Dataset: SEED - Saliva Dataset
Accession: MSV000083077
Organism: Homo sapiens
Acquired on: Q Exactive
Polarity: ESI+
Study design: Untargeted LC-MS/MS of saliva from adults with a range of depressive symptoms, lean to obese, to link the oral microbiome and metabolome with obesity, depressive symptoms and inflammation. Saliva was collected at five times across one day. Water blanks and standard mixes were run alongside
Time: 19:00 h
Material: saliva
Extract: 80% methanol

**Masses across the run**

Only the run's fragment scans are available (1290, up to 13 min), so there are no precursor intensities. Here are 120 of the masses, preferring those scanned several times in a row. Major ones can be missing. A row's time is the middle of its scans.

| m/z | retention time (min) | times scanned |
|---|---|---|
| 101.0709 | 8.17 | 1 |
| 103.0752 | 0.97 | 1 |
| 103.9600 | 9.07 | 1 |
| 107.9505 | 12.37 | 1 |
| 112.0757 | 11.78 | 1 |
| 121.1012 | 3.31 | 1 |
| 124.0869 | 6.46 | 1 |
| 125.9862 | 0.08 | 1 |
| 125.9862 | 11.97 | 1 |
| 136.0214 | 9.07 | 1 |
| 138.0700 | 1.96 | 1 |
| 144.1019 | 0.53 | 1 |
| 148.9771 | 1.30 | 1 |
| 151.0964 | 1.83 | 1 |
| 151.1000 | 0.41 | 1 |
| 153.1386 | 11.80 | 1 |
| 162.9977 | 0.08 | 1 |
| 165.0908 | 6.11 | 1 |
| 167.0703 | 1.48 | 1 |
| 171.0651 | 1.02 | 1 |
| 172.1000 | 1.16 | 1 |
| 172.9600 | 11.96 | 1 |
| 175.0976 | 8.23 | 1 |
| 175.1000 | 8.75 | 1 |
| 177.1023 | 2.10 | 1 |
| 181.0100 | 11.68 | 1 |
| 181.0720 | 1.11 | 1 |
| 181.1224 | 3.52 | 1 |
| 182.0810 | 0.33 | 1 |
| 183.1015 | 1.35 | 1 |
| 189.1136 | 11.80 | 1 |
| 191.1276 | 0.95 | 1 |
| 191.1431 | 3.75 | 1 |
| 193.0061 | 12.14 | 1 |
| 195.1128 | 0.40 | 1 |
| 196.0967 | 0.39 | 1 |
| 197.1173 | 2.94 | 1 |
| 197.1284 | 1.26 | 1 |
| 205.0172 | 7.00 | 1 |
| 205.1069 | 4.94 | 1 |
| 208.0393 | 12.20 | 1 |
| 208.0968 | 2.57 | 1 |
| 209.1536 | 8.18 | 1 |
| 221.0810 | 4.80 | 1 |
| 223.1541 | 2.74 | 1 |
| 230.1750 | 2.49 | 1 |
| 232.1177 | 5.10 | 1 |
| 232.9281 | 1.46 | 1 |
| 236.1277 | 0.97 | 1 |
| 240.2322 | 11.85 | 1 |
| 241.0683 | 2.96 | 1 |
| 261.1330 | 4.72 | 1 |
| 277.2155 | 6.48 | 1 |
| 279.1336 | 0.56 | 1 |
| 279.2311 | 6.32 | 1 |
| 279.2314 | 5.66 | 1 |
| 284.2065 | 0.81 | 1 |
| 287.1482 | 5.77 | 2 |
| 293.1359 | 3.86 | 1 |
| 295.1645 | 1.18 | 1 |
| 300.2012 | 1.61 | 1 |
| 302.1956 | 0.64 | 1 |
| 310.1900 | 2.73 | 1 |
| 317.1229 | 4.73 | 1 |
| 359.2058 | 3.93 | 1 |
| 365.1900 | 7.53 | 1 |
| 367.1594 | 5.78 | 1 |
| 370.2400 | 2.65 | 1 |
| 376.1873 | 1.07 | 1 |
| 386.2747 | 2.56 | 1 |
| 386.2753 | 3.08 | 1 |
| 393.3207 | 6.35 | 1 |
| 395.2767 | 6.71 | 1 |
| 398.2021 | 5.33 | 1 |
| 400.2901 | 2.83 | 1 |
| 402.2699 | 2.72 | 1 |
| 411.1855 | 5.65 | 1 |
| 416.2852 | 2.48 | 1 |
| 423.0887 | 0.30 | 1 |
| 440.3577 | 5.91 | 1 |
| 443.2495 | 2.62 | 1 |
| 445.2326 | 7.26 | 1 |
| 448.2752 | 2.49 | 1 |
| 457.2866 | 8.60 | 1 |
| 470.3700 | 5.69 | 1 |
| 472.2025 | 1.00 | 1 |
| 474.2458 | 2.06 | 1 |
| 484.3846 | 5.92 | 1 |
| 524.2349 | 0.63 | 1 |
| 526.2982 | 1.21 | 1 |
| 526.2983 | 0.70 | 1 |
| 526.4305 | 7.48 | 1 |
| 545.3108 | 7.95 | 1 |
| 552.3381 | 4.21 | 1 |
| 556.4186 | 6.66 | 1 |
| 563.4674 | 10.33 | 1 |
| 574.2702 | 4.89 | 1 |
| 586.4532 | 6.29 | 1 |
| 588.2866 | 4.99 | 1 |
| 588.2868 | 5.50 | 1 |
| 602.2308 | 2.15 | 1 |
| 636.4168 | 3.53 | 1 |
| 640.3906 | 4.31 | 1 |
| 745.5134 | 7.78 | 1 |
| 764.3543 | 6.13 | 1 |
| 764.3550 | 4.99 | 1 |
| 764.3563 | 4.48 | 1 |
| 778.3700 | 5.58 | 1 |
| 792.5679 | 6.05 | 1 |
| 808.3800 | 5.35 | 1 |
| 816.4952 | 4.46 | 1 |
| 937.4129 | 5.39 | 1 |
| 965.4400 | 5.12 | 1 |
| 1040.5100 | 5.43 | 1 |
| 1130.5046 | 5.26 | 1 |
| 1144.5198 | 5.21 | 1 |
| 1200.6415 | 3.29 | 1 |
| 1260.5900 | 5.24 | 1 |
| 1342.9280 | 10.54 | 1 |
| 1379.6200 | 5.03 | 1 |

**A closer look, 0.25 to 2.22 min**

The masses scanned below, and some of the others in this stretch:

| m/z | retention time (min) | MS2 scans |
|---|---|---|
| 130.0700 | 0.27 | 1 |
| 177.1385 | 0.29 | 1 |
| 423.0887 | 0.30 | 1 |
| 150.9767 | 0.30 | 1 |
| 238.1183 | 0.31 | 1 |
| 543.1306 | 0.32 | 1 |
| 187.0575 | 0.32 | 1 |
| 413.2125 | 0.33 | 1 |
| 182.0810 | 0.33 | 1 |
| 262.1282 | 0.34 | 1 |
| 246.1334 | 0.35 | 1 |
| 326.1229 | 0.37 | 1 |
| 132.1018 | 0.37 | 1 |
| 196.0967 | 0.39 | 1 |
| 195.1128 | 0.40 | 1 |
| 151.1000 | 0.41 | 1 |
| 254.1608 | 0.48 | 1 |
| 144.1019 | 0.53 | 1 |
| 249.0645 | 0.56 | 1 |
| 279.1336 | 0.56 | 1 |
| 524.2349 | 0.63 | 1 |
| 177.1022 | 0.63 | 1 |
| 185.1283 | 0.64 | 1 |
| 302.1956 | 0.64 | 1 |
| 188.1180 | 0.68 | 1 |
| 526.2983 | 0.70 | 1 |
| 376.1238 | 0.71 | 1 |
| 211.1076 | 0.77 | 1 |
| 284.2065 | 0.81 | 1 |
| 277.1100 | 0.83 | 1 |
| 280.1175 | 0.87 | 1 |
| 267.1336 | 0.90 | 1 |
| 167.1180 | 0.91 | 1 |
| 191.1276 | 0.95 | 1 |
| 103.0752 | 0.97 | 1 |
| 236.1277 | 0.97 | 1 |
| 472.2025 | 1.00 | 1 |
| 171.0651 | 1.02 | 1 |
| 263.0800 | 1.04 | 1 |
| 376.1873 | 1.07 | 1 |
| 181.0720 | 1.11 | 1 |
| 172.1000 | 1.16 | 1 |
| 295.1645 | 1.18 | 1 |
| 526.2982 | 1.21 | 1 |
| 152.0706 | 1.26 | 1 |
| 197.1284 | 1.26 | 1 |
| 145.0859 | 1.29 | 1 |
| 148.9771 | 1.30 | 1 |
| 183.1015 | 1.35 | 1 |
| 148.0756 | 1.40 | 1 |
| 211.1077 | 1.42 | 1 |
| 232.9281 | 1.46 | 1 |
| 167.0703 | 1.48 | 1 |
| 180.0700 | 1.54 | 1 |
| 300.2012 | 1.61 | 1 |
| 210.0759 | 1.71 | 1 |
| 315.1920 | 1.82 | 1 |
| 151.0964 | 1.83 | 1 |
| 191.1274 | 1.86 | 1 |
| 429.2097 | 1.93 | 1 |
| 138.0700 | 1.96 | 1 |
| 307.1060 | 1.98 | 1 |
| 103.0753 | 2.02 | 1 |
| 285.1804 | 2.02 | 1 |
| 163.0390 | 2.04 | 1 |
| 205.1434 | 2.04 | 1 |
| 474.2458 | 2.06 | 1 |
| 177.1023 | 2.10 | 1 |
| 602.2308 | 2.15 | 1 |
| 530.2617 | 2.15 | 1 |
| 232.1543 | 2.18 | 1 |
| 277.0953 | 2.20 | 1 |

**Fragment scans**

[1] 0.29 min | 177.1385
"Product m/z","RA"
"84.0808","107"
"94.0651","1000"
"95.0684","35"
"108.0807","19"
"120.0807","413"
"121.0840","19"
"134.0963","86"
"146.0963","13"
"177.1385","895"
Composition C11H17N2+; not identified further.
Peak formulas, by exact mass:
  m/z 84.0808 C5H10N+
  m/z 94.0651 C6H8N+
  m/z 120.0807 C8H10N+
  m/z 134.0963 C9H12N+
  m/z 177.1385 C11H17N2+ precursor
Ranked candidates:
  N-Methylnicotinium, CN1CCCC1c1ccc[n+](C)c1 as [M]+ 0.20
  Methylnicotine, Cc1ccc(C2CCCN2C)cn1 as [M+H]+ 0.06
  other 0.74

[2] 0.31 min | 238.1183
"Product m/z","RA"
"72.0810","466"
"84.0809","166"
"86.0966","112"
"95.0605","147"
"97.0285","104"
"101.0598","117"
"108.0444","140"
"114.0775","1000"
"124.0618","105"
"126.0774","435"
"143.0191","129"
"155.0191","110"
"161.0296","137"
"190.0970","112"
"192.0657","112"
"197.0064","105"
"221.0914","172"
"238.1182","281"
Mass differences fit NH3 to 221.0914. By mass alone: 108.0444 C6H6NO+, 101.0598 C5H9O2+, 97.0285 C5H5O2+, 95.0605 C5H7N2+, 86.0966 C5H12N+, 84.0809 C5H10N+, 72.0810 C4H10N+. Possible markers: 84.0809 (lysine or pipecolate immonium). No confident formula. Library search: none.

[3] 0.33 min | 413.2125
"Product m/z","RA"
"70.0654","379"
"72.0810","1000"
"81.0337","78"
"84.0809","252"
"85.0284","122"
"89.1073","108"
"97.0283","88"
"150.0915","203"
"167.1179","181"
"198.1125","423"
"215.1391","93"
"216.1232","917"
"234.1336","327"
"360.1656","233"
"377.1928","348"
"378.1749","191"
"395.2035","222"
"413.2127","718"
Likely formula C16H32N2O10 ([M+H]+, ion C16H33N2O10+). Likely class: Organooxygen compounds.
Peak formulas, by exact mass:
  m/z 70.0654 C4H8N+
  m/z 72.0810 C4H10N+
  m/z 81.0337 C5H5O+
  m/z 84.0809 C5H10N+
  m/z 85.0284 C4H5O2+
  m/z 89.1073 C4H13N2+
  m/z 97.0283 C5H5O2+
  m/z 150.0915 C9H12NO+
  m/z 167.1179 C9H15N2O+
  m/z 198.1125 C10H16NO3+
  m/z 215.1391 C10H19N2O3+
  m/z 216.1232 C10H18NO4+
  m/z 234.1336 C10H20NO5+
  m/z 360.1656 C16H26NO8+
  m/z 377.1928 C16H29N2O8+
  m/z 378.1749 C16H28NO9+
  m/z 395.2035 C16H31N2O9+
  m/z 413.2127 C16H33N2O10+ precursor

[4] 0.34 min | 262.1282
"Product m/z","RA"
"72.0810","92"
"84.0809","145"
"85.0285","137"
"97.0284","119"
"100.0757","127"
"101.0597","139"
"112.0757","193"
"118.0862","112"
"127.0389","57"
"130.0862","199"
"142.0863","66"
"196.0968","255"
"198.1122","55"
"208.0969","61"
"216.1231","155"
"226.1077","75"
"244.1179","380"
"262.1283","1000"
Composition C11H20NO6+; not identified further.
Peak formulas, by exact mass:
  m/z 72.0810 C4H10N+
  m/z 84.0809 C5H10N+
  m/z 85.0285 C4H5O2+
  m/z 97.0284 C5H5O2+
  m/z 100.0757 C5H10NO+
  m/z 101.0597 C5H9O2+
  m/z 112.0757 C6H10NO+
  m/z 118.0862 C5H12NO2+
  m/z 127.0389 C6H7O3+
  m/z 130.0862 C6H12NO2+
  m/z 142.0863 C7H12NO2+
  m/z 196.0968 C10H14NO3+
  m/z 198.1122 C10H16NO3+
  m/z 208.0969 C11H14NO3+
  m/z 216.1231 C10H18NO4+
  m/z 226.1077 C11H16NO4+
  m/z 244.1179 C11H18NO5+
  m/z 262.1283 C11H20NO6+ precursor

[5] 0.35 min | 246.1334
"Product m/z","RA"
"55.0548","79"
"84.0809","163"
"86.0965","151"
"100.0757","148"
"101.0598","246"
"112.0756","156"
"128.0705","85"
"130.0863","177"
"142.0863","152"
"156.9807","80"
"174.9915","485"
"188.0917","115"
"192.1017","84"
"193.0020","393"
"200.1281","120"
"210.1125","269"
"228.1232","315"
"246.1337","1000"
Composition C11H20NO5+; not identified further.
Peak formulas, by exact mass:
  m/z 55.0548 C4H7+
  m/z 84.0809 C5H10N+
  m/z 86.0965 C5H12N+
  m/z 100.0757 C5H10NO+
  m/z 101.0598 C5H9O2+
  m/z 112.0756 C6H10NO+
  m/z 128.0705 C6H10NO2+
  m/z 130.0863 C6H12NO2+
  m/z 142.0863 C7H12NO2+
  m/z 188.0917 C8H14NO4+
  m/z 192.1017 C11H14NO2+
  m/z 200.1281 C10H18NO3+
  m/z 210.1125 C11H16NO3+
  m/z 228.1232 C11H18NO4+
  m/z 246.1337 C11H20NO5+ precursor

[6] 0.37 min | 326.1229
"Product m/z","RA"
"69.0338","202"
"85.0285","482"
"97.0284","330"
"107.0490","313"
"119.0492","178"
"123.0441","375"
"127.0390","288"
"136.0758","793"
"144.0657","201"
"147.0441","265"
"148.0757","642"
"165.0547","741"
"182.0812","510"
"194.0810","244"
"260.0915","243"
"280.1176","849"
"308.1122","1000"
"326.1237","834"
Likely N-Fructosyl tyrosine, O=C(O)C(Cc1ccc(O)cc1)NCC1(O)OC(CO)C(O)C1O or a close isomer (C15H21NO8, [M+H-H2O]+). Likely class: Carboxylic acids and derivatives.
Peak formulas, by exact mass:
  m/z 69.0338 C4H5O+
  m/z 85.0285 C4H5O2+
  m/z 97.0284 C5H5O2+
  m/z 107.0490 C7H7O+
  m/z 119.0492 C8H7O+
  m/z 123.0441 C7H7O2+
  m/z 127.0390 C6H7O3+
  m/z 136.0758 C8H10NO+
  m/z 144.0657 C6H10NO3+
  m/z 147.0441 C9H7O2+
  m/z 148.0757 C9H10NO+
  m/z 165.0547 C9H9O3+
  m/z 182.0812 C9H12NO3+
  m/z 194.0810 C10H12NO3+
  m/z 260.0915 C14H14NO4+
  m/z 280.1176 C14H18NO5+
  m/z 308.1122 C15H18NO6+
  m/z 326.1237 C15H20NO7+ precursor
Ranked candidates for C15H21NO8 [M+H-H2O]+:
  N-Fructosyl tyrosine, O=C(O)C(Cc1ccc(O)cc1)NCC1(O)OC(CO)C(O)C1O 0.25
  N-(1-deoxy-fructopyranos-1-yl)-tyrosine betaine, O=C(O)C(Cc1ccc(O)cc1)NCC1(O)OCC(O)C(O)C1O 0.12
  O=C(O)C(Cc1ccc(O)cc1)NCC(=O)C(O)C(O)C(O)CO 0.08
  O=C(O)C(Cc1ccc(O)cc1)NC1(CO)OC(CO)C(O)C1O 0.07
  other 0.48

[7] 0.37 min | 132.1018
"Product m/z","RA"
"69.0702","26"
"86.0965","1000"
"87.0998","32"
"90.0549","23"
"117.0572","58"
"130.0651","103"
Likely formula C6H13NO2 ([M+H]+, ion C6H14NO2+). Likely class: Carboxylic acids and derivatives.
Peak formulas, by exact mass:
  m/z 86.0965 C5H12N+
Ranked candidates for C6H13NO2 [M+H]+:
  2-(propylamino)propanoic acid, CCCNC(C)C(=O)O 0.10
  Leucine, CC(C)CC(N)C(=O)O 0.09
  other 0.81

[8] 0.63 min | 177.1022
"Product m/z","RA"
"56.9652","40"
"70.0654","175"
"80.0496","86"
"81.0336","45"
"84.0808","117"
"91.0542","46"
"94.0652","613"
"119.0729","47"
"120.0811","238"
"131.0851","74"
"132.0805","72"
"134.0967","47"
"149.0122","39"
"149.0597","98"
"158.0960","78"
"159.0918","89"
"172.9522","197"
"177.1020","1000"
Composition C10H13N2O+; not identified further.
Peak formulas, by exact mass:
  m/z 70.0654 C4H8N+
  m/z 80.0496 C5H6N+
  m/z 81.0336 C5H5O+
  m/z 84.0808 C5H10N+
  m/z 91.0542 C7H7+
  m/z 94.0652 C6H8N+
  m/z 120.0811 C8H10N+
  m/z 132.0805 C9H10N+
  m/z 134.0967 C9H12N+
  m/z 159.0918 C10H11N2+
  m/z 177.1020 C10H13N2O+ precursor

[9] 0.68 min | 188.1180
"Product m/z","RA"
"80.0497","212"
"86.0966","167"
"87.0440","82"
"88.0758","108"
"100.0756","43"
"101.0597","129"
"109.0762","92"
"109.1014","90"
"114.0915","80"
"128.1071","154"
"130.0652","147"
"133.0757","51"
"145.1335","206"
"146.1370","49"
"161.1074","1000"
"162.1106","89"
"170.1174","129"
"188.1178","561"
Likely formula C11H13N3 ([M+H]+, ion C11H14N3+).
Peak formulas, by exact mass:
  m/z 80.0497 C5H6N+
  m/z 109.0762 C6H9N2+
  m/z 130.0652 C9H8N+
  m/z 133.0757 C8H9N2+
  m/z 161.1074 C10H13N2+
  m/z 188.1178 C11H14N3+ precursor

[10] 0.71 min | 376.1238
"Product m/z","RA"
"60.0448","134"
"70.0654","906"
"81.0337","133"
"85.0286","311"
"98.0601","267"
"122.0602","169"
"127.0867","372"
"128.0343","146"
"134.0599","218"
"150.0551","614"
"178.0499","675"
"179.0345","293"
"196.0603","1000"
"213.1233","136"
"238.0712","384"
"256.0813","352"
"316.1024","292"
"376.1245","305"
Composition C15H22NO10+; not identified further.
Peak formulas, by exact mass:
  m/z 60.0448 C2H6NO+
  m/z 70.0654 C4H8N+
  m/z 81.0337 C5H5O+
  m/z 85.0286 C4H5O2+
  m/z 98.0601 C5H8NO+
  m/z 122.0602 C7H8NO+
  m/z 128.0343 C5H6NO3+
  m/z 134.0599 C8H8NO+
  m/z 150.0551 C8H8NO2+
  m/z 178.0499 C9H8NO3+
  m/z 179.0345 C9H7O4+
  m/z 196.0603 C9H10NO4+
  m/z 238.0712 C11H12NO5+
  m/z 256.0813 C11H14NO6+
  m/z 316.1024 C13H18NO8+
  m/z 376.1245 C15H22NO10+ precursor

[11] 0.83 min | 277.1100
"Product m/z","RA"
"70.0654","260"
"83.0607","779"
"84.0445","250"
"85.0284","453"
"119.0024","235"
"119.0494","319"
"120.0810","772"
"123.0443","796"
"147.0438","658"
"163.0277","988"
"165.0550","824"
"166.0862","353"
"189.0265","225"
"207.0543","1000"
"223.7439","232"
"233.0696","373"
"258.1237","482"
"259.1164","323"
By mass alone: 120.0810 C8H10N+, 85.0284 C4H5O2+, 84.0445 C4H6NO+, 83.0607 C4H7N2+, 70.0654 C4H8N+. Possible markers: 120.0810 (phenylalanine immonium), 84.0445 (glutamate or glutamine fragment), 70.0654 (proline immonium). No confident formula. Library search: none.

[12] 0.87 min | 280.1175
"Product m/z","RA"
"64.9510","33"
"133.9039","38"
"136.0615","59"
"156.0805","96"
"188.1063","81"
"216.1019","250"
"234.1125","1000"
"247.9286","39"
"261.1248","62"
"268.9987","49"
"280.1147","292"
Tentative composition C14H18NO5+.
Peak formulas, by exact mass:
  m/z 136.0615 C4H10NO4+
  m/z 156.0805 C11H10N+
  m/z 188.1063 C12H14NO+
  m/z 216.1019 C13H14NO2+
  m/z 234.1125 C13H16NO3+
Ranked candidates for C14H17NO5 [M+H]+:
  O=C(O)C(Cc1ccccc1)N1CC(O)CC1C(=O)O (in silico) 0.06
  COc1ccccc1C1CNC(C(=O)O)C1CC(=O)O 0.04
  O=C(O)C1CCCN1C(Cc1ccc(O)cc1)C(=O)O 0.04
  other 0.86

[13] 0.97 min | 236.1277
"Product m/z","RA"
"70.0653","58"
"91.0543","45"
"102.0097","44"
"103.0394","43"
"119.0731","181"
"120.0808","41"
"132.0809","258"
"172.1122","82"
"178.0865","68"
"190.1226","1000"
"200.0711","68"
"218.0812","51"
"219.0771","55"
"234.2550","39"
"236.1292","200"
Likely formula C13H17NO3 ([M+H]+, ion C13H18NO3+). Likely class: Carboxylic acids and derivatives.
Peak formulas, by exact mass:
  m/z 70.0653 C4H8N+
  m/z 91.0543 C7H7+
  m/z 103.0394 C4H7O3+
  m/z 119.0731 C8H9N+•
  m/z 120.0808 C8H10N+
  m/z 132.0809 C9H10N+
  m/z 172.1122 C12H14N+
  m/z 178.0865 C10H12NO2+
  m/z 190.1226 C12H16NO+
  m/z 236.1292 C13H18NO3+ precursor
Ranked candidates for C13H17NO3 [M+H]+:
  CC(=O)C(C)NC(Cc1ccccc1)C(=O)O (in silico) 0.19
  other 0.81

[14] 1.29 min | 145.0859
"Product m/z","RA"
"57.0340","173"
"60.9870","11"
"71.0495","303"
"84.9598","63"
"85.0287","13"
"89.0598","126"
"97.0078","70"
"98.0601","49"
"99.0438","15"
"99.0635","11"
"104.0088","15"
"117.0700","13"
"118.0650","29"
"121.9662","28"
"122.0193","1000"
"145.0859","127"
Composition C7H13O3+; not identified further. Some main peaks are unassigned, so the spectrum may be mixed.

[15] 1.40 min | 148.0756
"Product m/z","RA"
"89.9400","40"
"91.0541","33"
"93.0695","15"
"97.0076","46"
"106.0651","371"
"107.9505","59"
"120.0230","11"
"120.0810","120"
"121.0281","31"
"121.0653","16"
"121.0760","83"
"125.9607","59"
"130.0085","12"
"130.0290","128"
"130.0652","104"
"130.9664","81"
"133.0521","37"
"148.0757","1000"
Composition C9H10NO+; not identified further.
Peak formulas, by exact mass:
  m/z 91.0541 C7H7+
  m/z 93.0695 C7H9+
  m/z 106.0651 C7H8N+
  m/z 120.0810 C8H10N+
  m/z 121.0653 C8H9O+
  m/z 130.0652 C9H8N+
  m/z 148.0757 C9H10NO+ precursor
Ranked candidates for C9H9NO [M+H]+:
  O=C1CCc2ccccc2N1 0.38
  2,3-dihydro-1H-quinolin-4-one, O=C1CCNc2ccccc21 0.05
  other 0.57

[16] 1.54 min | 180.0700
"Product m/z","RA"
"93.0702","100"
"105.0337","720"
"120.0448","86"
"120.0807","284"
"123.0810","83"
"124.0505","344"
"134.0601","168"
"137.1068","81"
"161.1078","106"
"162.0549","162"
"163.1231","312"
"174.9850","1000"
By mass alone: 120.0807 C8H10N+. Possible markers: 120.0807 (phenylalanine immonium). No confident formula. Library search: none.

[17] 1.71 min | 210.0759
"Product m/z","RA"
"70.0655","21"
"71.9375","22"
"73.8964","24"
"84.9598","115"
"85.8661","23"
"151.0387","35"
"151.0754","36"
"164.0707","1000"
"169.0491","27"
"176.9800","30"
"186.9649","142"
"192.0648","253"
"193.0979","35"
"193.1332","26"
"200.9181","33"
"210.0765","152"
Likely formula C10H11NO4 ([M+H]+, ion C10H12NO4+).
Peak formulas, by exact mass:
  m/z 164.0707 C9H10NO2+
  m/z 192.0648 C10H10NO3+
  m/z 210.0765 C10H12NO4+ precursor

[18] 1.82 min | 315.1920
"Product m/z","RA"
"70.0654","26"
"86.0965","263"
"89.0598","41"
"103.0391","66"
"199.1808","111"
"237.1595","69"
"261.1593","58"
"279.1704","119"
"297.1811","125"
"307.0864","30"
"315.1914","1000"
Tentative composition C15H27N2O5+.
Peak formulas, by exact mass:
  m/z 70.0654 C4H8N+
  m/z 86.0965 C5H12N+
  m/z 89.0598 C4H9O2+
  m/z 103.0391 C4H7O3+
  m/z 199.1808 C11H23N2O+
  m/z 237.1595 C13H21N2O2+
  m/z 261.1593 C15H21N2O2+
  m/z 279.1704 C15H23N2O3+
  m/z 297.1811 C15H25N2O4+
  m/z 315.1914 C15H27N2O5+ precursor

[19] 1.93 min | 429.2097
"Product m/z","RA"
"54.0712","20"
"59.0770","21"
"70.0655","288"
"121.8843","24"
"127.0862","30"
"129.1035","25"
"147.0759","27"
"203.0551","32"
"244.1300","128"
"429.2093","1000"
By mass alone: 147.0759 C5H11N2O3+, 70.0655 C4H8N+. Possible markers: 70.0655 (proline immonium). No confident formula. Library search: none.

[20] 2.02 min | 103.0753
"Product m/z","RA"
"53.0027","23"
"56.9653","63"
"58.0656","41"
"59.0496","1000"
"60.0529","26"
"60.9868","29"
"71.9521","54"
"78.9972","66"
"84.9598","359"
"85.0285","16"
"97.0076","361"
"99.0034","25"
Composition C5H11O2+; not identified further.
Peak formulas, by exact mass:
  m/z 59.0496 C3H7O+
Ranked candidates:
  2-(2-Methoxyethoxy)ethanol, COCCOCCO as [M+H-H2O]+ 0.14
  2,4-Dimethyl-1,3-dioxolane, CC1COC(C)O1 as [M+H]+ 0.07
  other 0.79

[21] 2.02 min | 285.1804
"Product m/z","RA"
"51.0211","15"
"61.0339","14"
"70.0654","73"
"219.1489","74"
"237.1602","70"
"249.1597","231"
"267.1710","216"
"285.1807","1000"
Likely formula C14H24N2O4 ([M+H]+, ion C14H25N2O4+).
Peak formulas, by exact mass:
  m/z 70.0654 C4H8N+
  m/z 219.1489 C13H19N2O+
  m/z 237.1602 C13H21N2O2+
  m/z 249.1597 C14H21N2O2+
  m/z 267.1710 C14H23N2O3+
  m/z 285.1807 C14H25N2O4+ precursor
Ranked candidates for C14H24N2O4 [M+H]+:
  CC(C)(C)CCc1cn2c(n1)C(O)C(O)C(O)C2CO 0.15
  CCCCCCc1cnc(C(O)C(O)C(O)CO)cn1 (in silico) 0.03
  other 0.82

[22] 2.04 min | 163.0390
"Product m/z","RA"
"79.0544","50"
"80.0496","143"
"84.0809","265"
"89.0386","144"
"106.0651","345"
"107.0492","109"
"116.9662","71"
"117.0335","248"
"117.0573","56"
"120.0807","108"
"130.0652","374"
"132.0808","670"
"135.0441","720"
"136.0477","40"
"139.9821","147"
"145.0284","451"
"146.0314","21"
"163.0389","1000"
Mass differences fit H2O to 145.0284, CO to 135.0441, CH2O2 to 117.0335, C2H2O3 to 89.0386. By mass alone: 107.0492 C7H7O+, 89.0386 C7H5+, 84.0809 C5H10N+. Possible markers: 84.0809 (lysine or pipecolate immonium). No confident formula. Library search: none.

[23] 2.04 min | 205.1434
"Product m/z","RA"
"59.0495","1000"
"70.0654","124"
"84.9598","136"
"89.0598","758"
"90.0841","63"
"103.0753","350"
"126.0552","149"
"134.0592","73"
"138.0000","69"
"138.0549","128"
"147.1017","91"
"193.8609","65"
By mass alone: 147.1017 C7H15O3+, 103.0753 C5H11O2+, 89.0598 C4H9O2+, 70.0654 C4H8N+, 59.0495 C3H7O+. Possible markers: 89.0598 (polyethylene glycol unit). No confident formula. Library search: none.

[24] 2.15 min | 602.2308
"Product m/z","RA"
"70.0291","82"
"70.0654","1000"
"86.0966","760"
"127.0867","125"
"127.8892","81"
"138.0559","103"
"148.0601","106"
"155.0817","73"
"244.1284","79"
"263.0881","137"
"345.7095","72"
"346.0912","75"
Likely formula C24H35N5O13 ([M+H]+, ion C24H36N5O13+). Likely class: Polypeptides. A better scan would help confirm this.
Peak formulas, by exact mass:
  m/z 70.0291 C3H4NO+
  m/z 70.0654 C4H8N+
  m/z 86.0966 C5H12N+
  m/z 127.0867 C6H11N2O+
  m/z 138.0559 C7H8NO2+
  m/z 148.0601 C5H10NO4+
  m/z 155.0817 C7H11N2O2+
  m/z 244.1284 C10H18N3O4+
  m/z 263.0881 C9H15N2O7+

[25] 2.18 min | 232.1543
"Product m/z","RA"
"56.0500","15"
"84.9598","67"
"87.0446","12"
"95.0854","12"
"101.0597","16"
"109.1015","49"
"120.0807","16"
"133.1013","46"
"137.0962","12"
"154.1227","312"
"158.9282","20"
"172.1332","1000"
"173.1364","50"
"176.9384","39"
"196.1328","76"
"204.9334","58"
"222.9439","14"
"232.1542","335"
Composition C11H22NO4+; not identified further.
Peak formulas, by exact mass:
  m/z 109.1015 C8H13+
  m/z 133.1013 C10H13+
  m/z 154.1227 C9H16NO+
  m/z 172.1332 C9H18NO2+
  m/z 196.1328 C11H18NO2+
  m/z 232.1542 C11H22NO4+ precursor

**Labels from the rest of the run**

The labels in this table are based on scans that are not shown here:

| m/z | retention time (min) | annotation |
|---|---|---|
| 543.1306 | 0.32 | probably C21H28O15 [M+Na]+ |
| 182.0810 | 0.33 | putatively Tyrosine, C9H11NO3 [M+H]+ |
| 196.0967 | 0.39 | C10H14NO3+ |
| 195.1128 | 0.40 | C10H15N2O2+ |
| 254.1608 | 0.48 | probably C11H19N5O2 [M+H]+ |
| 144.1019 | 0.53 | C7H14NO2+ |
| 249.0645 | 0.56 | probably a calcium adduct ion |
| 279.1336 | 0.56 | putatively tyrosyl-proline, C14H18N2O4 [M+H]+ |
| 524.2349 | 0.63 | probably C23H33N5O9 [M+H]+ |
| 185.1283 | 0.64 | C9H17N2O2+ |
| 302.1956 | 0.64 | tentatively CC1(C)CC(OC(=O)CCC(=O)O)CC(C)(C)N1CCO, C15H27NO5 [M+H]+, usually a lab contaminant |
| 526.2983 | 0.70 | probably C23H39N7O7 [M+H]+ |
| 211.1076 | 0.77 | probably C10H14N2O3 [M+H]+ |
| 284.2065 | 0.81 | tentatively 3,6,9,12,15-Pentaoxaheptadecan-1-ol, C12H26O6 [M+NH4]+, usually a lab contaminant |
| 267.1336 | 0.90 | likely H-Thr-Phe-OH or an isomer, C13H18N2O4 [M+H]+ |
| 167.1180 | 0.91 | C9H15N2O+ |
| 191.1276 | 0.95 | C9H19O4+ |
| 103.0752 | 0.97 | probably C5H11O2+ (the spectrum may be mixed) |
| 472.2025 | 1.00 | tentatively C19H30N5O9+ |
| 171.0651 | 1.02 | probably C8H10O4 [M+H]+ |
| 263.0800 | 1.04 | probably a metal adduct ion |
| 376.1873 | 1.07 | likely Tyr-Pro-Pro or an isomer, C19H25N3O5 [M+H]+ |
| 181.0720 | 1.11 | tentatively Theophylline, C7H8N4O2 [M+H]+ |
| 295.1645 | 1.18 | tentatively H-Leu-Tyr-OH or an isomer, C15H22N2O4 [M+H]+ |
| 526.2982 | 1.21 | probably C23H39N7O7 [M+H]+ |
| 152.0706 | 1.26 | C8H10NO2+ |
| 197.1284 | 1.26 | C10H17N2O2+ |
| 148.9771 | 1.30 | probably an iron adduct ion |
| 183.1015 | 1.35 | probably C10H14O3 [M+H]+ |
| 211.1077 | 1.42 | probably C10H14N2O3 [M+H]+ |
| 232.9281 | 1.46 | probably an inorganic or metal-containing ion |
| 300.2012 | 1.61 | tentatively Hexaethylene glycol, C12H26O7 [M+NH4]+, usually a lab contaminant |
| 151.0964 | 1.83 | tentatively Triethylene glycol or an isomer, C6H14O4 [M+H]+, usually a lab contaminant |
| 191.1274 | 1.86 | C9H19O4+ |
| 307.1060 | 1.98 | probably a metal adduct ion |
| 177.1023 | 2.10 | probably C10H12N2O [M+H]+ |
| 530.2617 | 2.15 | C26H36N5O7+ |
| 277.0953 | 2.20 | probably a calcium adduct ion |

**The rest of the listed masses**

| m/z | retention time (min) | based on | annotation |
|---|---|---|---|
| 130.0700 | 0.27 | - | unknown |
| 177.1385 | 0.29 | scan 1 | C11H17N2+ |
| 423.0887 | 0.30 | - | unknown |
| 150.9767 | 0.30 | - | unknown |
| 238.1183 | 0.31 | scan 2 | unknown |
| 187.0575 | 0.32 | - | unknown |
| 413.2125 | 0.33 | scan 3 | probably C16H32N2O10 [M+H]+ |
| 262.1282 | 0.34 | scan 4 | C11H20NO6+ |
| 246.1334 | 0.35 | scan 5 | C11H20NO5+ |
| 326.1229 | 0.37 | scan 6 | likely N-Fructosyl tyrosine or an isomer, C15H21NO8 [M+H-H2O]+ |
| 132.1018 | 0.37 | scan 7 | probably C6H13NO2 [M+H]+ |
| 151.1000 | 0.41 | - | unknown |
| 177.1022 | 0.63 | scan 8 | C10H13N2O+ |
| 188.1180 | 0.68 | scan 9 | probably C11H13N3 [M+H]+ |
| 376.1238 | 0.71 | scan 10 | C15H22NO10+ |
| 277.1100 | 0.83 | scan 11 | unknown |
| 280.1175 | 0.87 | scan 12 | tentatively C14H18NO5+ |
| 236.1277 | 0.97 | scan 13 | probably C13H17NO3 [M+H]+ |
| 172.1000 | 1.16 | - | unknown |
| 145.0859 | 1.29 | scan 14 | probably C7H13O3+ (the spectrum may be mixed) |
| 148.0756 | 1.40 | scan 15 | C9H10NO+ |
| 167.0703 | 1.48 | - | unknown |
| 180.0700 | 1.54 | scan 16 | unknown |
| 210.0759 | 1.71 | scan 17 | probably C10H11NO4 [M+H]+ |
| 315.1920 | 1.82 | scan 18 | tentatively C15H27N2O5+ |
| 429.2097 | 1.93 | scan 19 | unknown |
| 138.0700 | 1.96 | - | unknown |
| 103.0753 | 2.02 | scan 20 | C5H11O2+ |
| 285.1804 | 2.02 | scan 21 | probably C14H24N2O4 [M+H]+ |
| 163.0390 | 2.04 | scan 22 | unknown |
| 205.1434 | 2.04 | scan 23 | unknown |
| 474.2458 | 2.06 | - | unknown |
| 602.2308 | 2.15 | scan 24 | probably C24H35N5O13 [M+H]+ |
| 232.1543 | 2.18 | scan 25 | C11H22NO4+ |